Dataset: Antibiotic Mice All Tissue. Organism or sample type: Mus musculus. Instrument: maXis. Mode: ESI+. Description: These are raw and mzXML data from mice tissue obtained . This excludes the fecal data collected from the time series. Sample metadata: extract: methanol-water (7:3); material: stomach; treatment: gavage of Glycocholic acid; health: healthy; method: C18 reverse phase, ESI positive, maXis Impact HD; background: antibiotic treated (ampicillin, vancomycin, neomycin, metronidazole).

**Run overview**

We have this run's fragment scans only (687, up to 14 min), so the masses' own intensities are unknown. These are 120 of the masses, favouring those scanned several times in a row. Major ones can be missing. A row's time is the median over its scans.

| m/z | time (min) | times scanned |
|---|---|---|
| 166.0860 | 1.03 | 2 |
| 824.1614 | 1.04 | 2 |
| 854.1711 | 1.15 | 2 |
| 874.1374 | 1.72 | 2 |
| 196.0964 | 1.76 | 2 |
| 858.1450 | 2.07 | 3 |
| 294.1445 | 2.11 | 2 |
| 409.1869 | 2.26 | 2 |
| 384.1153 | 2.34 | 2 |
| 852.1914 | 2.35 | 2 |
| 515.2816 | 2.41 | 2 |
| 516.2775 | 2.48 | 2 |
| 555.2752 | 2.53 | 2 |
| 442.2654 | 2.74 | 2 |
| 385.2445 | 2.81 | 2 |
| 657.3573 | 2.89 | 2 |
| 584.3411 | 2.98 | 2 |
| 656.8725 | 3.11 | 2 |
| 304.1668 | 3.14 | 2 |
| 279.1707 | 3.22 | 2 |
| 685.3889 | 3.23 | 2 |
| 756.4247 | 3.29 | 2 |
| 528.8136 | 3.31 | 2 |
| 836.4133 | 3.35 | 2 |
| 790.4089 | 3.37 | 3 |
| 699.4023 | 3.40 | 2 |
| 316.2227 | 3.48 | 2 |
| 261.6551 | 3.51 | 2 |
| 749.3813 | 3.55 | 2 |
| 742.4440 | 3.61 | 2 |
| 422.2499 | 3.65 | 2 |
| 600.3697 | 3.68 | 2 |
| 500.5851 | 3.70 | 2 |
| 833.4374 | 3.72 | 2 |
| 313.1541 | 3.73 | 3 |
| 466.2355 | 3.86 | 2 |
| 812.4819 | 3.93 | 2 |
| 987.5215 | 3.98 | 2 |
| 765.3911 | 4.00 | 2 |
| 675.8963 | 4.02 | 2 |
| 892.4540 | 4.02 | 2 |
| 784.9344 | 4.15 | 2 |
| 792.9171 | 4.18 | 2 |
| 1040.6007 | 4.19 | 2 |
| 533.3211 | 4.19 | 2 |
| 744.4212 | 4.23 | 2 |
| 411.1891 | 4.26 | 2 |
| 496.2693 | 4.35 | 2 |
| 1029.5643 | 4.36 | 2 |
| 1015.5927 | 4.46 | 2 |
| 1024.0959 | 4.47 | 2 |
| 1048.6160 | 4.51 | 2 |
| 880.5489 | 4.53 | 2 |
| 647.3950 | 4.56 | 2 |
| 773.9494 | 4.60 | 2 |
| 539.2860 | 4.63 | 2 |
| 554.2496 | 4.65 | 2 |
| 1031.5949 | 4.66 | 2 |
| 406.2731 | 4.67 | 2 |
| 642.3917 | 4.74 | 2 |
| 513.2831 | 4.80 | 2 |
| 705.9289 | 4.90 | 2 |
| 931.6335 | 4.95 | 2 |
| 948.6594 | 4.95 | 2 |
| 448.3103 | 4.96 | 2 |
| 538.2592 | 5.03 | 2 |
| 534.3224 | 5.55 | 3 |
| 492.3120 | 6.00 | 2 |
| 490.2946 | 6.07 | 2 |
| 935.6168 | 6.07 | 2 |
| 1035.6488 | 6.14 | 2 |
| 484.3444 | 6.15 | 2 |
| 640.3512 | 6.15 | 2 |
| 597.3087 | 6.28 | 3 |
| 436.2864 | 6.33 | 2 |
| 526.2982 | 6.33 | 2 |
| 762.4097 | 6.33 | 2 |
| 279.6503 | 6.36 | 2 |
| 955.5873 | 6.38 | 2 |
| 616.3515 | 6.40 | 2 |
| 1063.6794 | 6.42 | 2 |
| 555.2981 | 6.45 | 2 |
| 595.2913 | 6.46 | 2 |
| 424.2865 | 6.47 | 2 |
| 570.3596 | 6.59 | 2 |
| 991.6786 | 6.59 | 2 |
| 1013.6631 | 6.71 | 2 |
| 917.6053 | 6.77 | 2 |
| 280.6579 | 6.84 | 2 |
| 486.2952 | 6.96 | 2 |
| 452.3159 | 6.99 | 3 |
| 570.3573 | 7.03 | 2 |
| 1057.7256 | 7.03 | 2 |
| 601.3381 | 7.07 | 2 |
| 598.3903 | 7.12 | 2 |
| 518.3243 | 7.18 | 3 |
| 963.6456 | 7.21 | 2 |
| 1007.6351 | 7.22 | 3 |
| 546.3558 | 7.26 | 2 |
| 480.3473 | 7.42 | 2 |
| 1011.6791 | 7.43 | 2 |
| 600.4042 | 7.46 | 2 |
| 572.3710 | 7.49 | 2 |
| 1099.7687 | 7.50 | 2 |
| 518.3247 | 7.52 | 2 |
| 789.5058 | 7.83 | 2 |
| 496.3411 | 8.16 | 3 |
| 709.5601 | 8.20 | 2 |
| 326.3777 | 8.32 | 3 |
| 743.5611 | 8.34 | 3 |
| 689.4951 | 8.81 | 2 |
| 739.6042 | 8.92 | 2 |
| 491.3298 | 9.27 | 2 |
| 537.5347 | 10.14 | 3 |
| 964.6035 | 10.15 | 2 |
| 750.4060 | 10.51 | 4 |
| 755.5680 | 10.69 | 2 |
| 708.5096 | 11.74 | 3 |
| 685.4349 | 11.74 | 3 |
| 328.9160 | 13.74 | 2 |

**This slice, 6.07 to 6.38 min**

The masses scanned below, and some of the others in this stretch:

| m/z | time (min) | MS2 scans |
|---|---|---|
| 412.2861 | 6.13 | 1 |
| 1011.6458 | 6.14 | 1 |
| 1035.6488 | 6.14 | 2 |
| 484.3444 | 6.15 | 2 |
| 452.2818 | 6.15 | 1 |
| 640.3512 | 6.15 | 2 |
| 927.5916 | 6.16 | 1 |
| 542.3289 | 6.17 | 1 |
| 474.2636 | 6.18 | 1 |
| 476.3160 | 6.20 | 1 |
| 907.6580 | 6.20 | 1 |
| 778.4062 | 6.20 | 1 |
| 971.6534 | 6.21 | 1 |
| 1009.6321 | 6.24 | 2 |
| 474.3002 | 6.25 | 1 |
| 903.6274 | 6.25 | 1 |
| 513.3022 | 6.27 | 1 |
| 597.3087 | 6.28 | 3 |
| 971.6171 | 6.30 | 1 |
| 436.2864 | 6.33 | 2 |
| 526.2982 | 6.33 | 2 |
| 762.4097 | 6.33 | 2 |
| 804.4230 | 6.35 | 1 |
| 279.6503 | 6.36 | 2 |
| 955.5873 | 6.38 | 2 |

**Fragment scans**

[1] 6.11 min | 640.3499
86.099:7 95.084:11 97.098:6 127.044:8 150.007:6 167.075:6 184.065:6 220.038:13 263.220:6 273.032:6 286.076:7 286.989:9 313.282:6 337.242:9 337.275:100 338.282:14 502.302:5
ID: Ion formula probably C29H55NO12P+. A better scan would help confirm this.
Fragment ions:
- 502.302 C25H44NO9+
- 337.275 C21H37O3+
- 263.220 C14H31O4+
- 95.084 C7H11+
Candidates for C29H54NO12P [M+H]+, with the chance of each:
- CCCCCC=CCC=CCCCCCCCC(=O)OCC(O)COP(=O)(O)OCCNCC1(O)OCC(O)C(O)C1O, p=10%
- Hexosyl LPE 18:2, CCCCCC=CCC=CCCCCCCCC(=O)OC(CO)COP(=O)(O)OCCNC1OC(CO)C(O)C(O)C1O, p=9%
- CCCCCC=CCC=CCCCCCCCC(=O)OC(CO)COP(=O)(O)OCCNCC1(O)OCC(O)C(O)C1O, p=3%
- not listed, p=78%

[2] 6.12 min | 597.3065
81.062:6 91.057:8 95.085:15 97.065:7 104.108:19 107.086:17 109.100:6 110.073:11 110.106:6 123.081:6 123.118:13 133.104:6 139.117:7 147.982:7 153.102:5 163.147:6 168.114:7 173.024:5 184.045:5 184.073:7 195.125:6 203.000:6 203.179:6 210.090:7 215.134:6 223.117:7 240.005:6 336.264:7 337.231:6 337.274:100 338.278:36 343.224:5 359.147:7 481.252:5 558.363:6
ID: Tentatively the lipid LPI 18:2 (C27H49O12P, [M+H]+).
Fragment ions:
- 481.252 C22H42O9P+
- 359.147 C13H28O9P+
- 343.224 C15H36O6P+
- 337.274 C21H37O3+
- 223.117 C9H19O6+
- 203.179 C15H23+
- 195.125 C8H19O5+
- 163.147 C12H19+
- 123.118 C9H15+
- 123.081 C8H11O+
- 109.100 C8H13+
- 107.086 C8H11+
- 97.065 C6H9O+
- 95.085 C7H11+

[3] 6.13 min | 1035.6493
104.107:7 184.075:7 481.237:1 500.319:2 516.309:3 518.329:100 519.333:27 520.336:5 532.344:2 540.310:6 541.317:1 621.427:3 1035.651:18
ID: Ion formula probably C52H97N2O14P2+.
Fragment ions:
- 1035.651 precursor
- 104.107 C5H14NO+

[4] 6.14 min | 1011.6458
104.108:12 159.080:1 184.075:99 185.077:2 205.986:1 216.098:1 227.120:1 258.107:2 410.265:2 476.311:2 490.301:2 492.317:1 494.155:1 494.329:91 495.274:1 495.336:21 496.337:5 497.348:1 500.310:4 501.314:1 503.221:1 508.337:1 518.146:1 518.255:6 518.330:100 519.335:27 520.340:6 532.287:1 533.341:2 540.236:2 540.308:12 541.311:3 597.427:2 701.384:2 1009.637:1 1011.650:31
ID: Tentatively the lipid LPC 17:2 (C25H48NO7P, [2M+H]+). Another ion of the same compound would help confirm this.
Fragment ions:
- 1011.650 precursor
- 104.108 C5H14NO+

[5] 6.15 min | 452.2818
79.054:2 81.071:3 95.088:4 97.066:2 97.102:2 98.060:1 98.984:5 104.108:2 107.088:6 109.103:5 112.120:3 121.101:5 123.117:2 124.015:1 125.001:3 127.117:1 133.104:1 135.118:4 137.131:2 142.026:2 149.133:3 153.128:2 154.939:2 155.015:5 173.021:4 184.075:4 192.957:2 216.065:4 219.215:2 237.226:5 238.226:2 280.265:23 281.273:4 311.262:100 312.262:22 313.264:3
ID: Probably LPE 16:1, C21H42NO7P, as [M+H]+. A better scan would help confirm this.
Fragment ions:
- 311.262 C19H35O3+
- 280.265 C18H34NO+
- 173.021 C3H10O6P+
- 121.101 C9H13+
- 109.103 C8H13+
- 98.984 H4O4P+

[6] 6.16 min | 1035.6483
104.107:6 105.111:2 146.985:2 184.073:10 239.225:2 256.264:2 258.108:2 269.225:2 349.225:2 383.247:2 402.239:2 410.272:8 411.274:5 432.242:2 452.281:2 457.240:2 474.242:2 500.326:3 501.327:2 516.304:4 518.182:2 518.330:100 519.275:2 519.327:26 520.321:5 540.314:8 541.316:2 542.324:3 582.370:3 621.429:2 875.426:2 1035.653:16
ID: Ion formula probably C52H97N2O14P2+.
Fragment ions:
- 1035.653 precursor
- 184.073 C5H15NO4P+
- 104.107 C5H14NO+

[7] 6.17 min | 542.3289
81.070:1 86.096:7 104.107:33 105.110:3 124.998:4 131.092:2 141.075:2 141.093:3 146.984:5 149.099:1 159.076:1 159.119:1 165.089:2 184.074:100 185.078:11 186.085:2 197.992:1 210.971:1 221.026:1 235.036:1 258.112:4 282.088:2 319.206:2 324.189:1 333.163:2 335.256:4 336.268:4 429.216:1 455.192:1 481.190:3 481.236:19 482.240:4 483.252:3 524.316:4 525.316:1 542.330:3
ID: Probably LPC 20:5, C28H48NO7P, as [M+H]+.
Fragment ions:
- 542.330 precursor
- 146.984 C4H4O4P+
- 124.998 C2H6O4P+
- 104.107 C5H14NO+
- 86.096 C5H12N+

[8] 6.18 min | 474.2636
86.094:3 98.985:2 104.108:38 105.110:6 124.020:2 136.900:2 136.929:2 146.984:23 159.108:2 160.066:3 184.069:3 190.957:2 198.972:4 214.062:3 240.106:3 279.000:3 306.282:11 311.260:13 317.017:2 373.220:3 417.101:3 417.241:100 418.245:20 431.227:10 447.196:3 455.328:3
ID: Elutes with scan 5, and the two masses fit one molecule, C21H42NO7P, as [M+H]+ there and [M+Na]+ here. Tentatively the lipid LPE 16:1 (C21H42NO7P, [M+Na]+). A better scan would help confirm this.
Fragment ions:
- 311.260 C19H35O3+
- 306.282 C20H36NO+
- 146.984 C4H4O4P+
- 104.108 C5H14NO+

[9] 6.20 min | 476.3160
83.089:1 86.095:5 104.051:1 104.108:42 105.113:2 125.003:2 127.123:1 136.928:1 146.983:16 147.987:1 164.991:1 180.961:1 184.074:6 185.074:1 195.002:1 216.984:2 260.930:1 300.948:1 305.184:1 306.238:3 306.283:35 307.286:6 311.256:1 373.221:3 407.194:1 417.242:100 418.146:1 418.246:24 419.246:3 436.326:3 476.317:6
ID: Tentatively the lipid LPC O-14:0 (C22H48NO6P, [M+Na]+).
Fragment ions:
- 476.317 precursor
- 417.242 C19H39NaO6P+
- 306.283 C20H36NO+
- 104.108 C5H14NO+
- 86.095 C5H12N+

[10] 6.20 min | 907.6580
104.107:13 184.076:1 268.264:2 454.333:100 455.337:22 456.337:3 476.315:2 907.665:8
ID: Appears at about the same time as scan 9, and the two masses fit one molecule, C22H48NO6P, as [M+Na]+ there and [2M+H]+ here. The ion is then C44H97N2O12P2+.
Fragment ions:
- 104.107 C5H14NO+

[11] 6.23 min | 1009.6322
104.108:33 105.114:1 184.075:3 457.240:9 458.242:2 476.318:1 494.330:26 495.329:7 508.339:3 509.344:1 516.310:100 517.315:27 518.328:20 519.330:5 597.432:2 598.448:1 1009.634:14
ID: Ion formula probably C48H96N2NaO14P2+.
Fragment ions:
- 1009.634 precursor
- 104.108 C5H14NO+

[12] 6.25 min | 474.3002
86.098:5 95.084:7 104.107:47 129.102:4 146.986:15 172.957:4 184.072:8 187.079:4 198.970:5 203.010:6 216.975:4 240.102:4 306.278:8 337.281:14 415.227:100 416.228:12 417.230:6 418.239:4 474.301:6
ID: Tentatively the lipid LPC O-14:1 (C22H46NO6P, [M+Na]+). A better scan would help confirm this.
Fragment ions:
- 415.227 C19H37NaO6P+
- 104.107 C5H14NO+
- 86.098 C5H12N+

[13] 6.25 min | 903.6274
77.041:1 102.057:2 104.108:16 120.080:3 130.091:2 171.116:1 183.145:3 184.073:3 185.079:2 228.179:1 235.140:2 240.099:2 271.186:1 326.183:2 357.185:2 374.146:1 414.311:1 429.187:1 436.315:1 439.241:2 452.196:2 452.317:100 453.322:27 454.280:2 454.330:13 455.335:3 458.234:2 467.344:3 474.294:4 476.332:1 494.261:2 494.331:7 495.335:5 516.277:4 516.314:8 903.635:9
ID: Appears at about the same time as scan 12, and the two masses fit one molecule, C22H46NO6P, as [M+Na]+ there and [2M+H]+ here. Tentatively the lipid LPC O-14:1 (C22H46NO6P, [2M+H]+). Another ion of the same compound would help confirm this.
Fragment ions:
- 104.108 C5H14NO+

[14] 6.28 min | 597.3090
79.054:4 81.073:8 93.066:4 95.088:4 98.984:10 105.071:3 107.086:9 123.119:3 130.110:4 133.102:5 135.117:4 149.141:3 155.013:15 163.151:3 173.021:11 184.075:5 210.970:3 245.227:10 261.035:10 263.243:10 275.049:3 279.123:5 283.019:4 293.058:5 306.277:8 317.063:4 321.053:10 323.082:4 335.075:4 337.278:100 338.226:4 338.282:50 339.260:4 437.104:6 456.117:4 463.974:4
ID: Ion formula probably C27H50O12P+. A better scan would help confirm this.

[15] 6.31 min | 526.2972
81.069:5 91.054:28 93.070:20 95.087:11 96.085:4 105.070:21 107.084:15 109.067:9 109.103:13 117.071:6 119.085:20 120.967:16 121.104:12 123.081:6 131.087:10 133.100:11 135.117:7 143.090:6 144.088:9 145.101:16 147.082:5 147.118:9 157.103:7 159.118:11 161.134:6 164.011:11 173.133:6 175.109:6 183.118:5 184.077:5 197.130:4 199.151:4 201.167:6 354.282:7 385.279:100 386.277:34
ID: Ion formula probably C27H45NO7P+. Class: Glycerophospholipids.
Fragment ions:
- 354.282 C24H36NO+
- 197.130 C8H22O3P+
- 184.077 C12H10NO+
- 183.118 C14H15+
- 173.133 C13H17+
- 164.011 C4H7NO4P+
- 161.134 C12H17+
- 159.118 C12H15+
- 157.103 C12H13+
- 147.118 C11H15+
- 147.082 C10H11O+
- 145.101 C11H13+
- 135.117 C10H15+
- 133.100 C10H13+
- 131.087 C10H11+
- 123.081 C8H11O+
- 120.967 C2H2O4P+
- 119.085 C9H11+
- 117.071 C9H9+
- 107.084 C8H11+
- 105.070 C8H9+
- 95.087 C7H11+
- 93.070 C7H9+
- 91.054 C7H7+
- 81.069 C6H9+

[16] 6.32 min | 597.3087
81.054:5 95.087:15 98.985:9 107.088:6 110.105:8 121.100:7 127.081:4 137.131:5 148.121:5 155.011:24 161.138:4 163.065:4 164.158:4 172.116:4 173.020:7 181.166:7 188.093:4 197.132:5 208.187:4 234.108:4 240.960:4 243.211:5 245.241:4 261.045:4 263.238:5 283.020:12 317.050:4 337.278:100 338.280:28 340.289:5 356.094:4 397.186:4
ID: Ion formula probably C27H50O12P+. A better scan would help confirm this.

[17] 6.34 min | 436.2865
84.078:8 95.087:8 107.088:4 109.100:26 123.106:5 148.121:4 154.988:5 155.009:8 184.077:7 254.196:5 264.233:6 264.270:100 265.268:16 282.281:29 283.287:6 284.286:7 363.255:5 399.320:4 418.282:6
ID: Ion formula probably C21H43NO6P+.
Fragment ions:
- 282.281 C18H36NO+
- 264.270 C18H34N+
- 264.233 C17H30NO+
- 184.077 C12H10NO+
- 155.009 C3H8O5P+
- 154.988 C6H4O3P+
- 109.100 C8H13+
- 95.087 C7H11+

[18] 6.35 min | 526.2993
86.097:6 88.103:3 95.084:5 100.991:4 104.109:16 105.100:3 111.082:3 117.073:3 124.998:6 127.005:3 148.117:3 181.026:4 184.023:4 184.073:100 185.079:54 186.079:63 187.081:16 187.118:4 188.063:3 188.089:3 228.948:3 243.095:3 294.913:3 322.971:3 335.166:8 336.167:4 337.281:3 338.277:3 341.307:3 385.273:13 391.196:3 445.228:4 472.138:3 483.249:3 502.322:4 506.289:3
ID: Ion formula probably C27H45NO7P+. A better scan would help confirm this.
Fragment ions:
- 385.273 C25H37O3+
- 185.079 C9H13O4+
- 184.073 C5H15NO4P+
- 181.026 C5H10O5P+
- 95.084 C7H11+
- 86.097 C5H12N+

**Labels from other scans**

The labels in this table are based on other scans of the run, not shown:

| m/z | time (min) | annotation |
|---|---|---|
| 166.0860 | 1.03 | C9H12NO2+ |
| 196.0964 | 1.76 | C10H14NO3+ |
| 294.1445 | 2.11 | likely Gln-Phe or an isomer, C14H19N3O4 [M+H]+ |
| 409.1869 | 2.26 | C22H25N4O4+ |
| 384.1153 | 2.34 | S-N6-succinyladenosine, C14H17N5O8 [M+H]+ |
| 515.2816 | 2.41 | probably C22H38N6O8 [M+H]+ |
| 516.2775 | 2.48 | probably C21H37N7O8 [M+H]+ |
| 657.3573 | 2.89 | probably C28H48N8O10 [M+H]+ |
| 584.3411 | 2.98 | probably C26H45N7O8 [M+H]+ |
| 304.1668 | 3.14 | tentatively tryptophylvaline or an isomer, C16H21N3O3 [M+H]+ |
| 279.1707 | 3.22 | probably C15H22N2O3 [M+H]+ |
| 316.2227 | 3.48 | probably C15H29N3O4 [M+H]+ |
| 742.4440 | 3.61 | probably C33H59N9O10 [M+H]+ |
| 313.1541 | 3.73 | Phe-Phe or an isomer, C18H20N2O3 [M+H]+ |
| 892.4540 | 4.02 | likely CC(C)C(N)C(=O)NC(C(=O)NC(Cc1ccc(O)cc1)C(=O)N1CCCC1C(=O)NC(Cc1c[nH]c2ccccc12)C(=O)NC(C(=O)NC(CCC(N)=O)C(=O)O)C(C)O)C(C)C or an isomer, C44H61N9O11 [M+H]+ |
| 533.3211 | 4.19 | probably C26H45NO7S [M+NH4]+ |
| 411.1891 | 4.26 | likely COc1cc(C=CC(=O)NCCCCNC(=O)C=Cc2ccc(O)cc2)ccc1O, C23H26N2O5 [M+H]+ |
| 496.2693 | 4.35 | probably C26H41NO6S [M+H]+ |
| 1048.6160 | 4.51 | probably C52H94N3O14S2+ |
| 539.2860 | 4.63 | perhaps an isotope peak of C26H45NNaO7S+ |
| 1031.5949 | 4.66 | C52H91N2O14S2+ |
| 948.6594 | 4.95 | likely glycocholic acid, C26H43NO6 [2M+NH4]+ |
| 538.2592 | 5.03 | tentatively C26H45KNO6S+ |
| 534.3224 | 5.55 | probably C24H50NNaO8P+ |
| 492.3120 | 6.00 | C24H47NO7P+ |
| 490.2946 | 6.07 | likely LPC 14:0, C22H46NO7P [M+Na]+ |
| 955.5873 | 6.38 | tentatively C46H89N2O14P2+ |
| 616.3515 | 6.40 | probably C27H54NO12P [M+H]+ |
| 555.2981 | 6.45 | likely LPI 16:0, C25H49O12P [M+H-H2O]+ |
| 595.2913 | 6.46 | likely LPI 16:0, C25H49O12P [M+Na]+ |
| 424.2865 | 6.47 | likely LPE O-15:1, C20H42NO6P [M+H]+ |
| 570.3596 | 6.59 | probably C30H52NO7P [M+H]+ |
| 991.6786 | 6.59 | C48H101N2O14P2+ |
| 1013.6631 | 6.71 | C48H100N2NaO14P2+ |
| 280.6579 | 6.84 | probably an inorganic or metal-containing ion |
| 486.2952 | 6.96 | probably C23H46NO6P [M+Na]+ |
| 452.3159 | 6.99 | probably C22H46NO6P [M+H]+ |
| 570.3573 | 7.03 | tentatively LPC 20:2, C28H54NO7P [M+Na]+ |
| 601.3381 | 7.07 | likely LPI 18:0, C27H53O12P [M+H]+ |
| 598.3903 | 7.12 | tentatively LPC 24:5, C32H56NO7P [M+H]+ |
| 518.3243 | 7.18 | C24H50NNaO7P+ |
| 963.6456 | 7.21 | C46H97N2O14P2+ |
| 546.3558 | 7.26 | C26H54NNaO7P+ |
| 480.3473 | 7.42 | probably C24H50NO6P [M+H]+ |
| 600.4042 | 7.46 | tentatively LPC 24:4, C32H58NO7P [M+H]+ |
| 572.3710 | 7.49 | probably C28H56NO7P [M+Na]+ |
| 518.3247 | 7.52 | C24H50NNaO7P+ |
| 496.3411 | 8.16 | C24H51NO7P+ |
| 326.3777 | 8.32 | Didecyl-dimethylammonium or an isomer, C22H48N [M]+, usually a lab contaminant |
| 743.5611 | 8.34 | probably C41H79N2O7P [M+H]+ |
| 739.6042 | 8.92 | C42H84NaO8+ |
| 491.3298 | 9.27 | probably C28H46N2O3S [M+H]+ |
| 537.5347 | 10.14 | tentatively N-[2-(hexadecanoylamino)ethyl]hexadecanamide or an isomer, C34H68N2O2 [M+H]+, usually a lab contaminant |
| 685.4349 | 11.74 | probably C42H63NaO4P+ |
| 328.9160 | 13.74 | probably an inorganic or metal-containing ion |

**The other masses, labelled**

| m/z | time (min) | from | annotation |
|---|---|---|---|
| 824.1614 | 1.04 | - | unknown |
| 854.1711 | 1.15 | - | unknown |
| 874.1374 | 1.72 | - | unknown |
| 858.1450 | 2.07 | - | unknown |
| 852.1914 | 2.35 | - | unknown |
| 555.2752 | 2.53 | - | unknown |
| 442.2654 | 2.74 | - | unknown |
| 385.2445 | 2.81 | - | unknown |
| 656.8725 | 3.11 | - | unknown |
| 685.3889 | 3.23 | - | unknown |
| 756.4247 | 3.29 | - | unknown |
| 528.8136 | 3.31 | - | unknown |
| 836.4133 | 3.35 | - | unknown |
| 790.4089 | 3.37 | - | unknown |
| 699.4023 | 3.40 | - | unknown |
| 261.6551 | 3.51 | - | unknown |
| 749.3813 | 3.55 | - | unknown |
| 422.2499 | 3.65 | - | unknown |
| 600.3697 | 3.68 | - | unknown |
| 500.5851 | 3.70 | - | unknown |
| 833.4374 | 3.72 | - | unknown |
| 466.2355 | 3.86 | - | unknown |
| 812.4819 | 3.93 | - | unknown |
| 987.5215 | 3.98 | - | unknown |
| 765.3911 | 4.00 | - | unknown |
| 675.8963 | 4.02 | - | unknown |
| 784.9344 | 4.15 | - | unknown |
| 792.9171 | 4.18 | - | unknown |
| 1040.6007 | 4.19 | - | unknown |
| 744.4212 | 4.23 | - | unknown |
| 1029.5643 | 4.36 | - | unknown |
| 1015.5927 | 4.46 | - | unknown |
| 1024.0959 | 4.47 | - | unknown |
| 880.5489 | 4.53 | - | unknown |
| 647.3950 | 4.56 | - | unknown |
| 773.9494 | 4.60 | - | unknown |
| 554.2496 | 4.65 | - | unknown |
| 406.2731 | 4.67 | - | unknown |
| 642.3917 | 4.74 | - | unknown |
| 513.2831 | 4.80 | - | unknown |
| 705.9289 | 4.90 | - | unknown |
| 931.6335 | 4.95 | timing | probably [2M+H]+ of the molecule that gives 948.6594 (likely glycocholic acid) |
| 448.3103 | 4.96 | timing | probably [M+H-H2O]+ of the molecule that gives 948.6594 (likely glycocholic acid) |
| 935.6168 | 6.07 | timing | probably [2M+H]+ of the molecule that gives 490.2946 (likely LPC 14:0) |
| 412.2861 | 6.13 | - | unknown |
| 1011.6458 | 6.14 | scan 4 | tentatively LPC 17:2, C25H48NO7P [2M+H]+ |
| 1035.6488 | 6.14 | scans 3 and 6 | tentatively C52H97N2O14P2+ |
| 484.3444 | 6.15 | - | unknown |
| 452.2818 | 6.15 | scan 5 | likely LPE 16:1, C21H42NO7P [M+H]+ |
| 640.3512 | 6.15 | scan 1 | tentatively C29H55NO12P+ |
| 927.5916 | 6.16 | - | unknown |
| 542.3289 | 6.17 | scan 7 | likely LPC 20:5, C28H48NO7P [M+H]+ |
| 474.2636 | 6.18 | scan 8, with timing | probably [M+Na]+ of the molecule that gives 452.2818 (likely LPE 16:1) |
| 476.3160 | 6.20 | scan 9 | tentatively LPC O-14:0, C22H48NO6P [M+Na]+ |
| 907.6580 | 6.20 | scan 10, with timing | probably [2M+H]+ of the molecule that gives 476.3160 (tentatively LPC O-14:0) |
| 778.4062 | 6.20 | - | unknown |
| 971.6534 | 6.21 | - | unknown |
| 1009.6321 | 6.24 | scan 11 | tentatively C48H96N2NaO14P2+ |
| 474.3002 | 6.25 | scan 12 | tentatively LPC O-14:1, C22H46NO6P [M+Na]+ |
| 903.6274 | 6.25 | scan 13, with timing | probably [2M+H]+ of the molecule that gives 474.3002 (tentatively LPC O-14:1) |
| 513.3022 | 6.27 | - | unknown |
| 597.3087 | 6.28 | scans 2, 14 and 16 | tentatively LPI 18:2, C27H49O12P [M+H]+ |
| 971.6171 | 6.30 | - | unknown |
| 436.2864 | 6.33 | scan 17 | tentatively C21H43NO6P+ |
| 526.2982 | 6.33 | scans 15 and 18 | tentatively C27H45NO7P+ |
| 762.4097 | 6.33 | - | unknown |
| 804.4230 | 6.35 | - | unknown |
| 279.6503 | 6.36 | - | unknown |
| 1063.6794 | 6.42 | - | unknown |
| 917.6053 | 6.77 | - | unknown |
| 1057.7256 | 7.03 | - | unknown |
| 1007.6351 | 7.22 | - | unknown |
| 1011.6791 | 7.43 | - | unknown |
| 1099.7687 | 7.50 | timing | probably [2M+H]+ of the molecule that gives 572.3710 (C28H56NO7P) |
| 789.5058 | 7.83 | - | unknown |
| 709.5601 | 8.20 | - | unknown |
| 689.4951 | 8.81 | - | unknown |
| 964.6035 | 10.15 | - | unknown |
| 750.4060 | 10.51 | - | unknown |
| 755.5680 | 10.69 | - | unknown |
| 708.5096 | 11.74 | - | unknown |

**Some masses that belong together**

- At 4.95 min, 3 masses probably come from one molecule, likely glycocholic acid (C26H43NO6): 948.6594 [2M+NH4]+, 448.3103 [M+H-H2O]+ and 931.6335 [2M+H]+.
- At 6.07 min, 2 masses probably come from one molecule, likely LPC 14:0 (C22H46NO7P): 490.2946 [M+Na]+ and 935.6168 [2M+H]+.
- At 6.15 min, 2 masses probably come from one molecule, likely LPE 16:1 (C21H42NO7P): 452.2818 [M+H]+ and 474.2636 [M+Na]+.
- At 6.20 min, 2 masses probably come from one molecule, tentatively LPC O-14:0 (C22H48NO6P): 476.3160 [M+Na]+ and 907.6580 [2M+H]+.
- At 6.25 min, 2 masses probably come from one molecule, tentatively LPC O-14:1 (C22H46NO6P): 474.3002 [M+Na]+ and 903.6274 [2M+H]+.
- At 7.49 min, 2 masses probably come from one molecule, C28H56NO7P: 572.3710 [M+Na]+ and 1099.7687 [2M+H]+.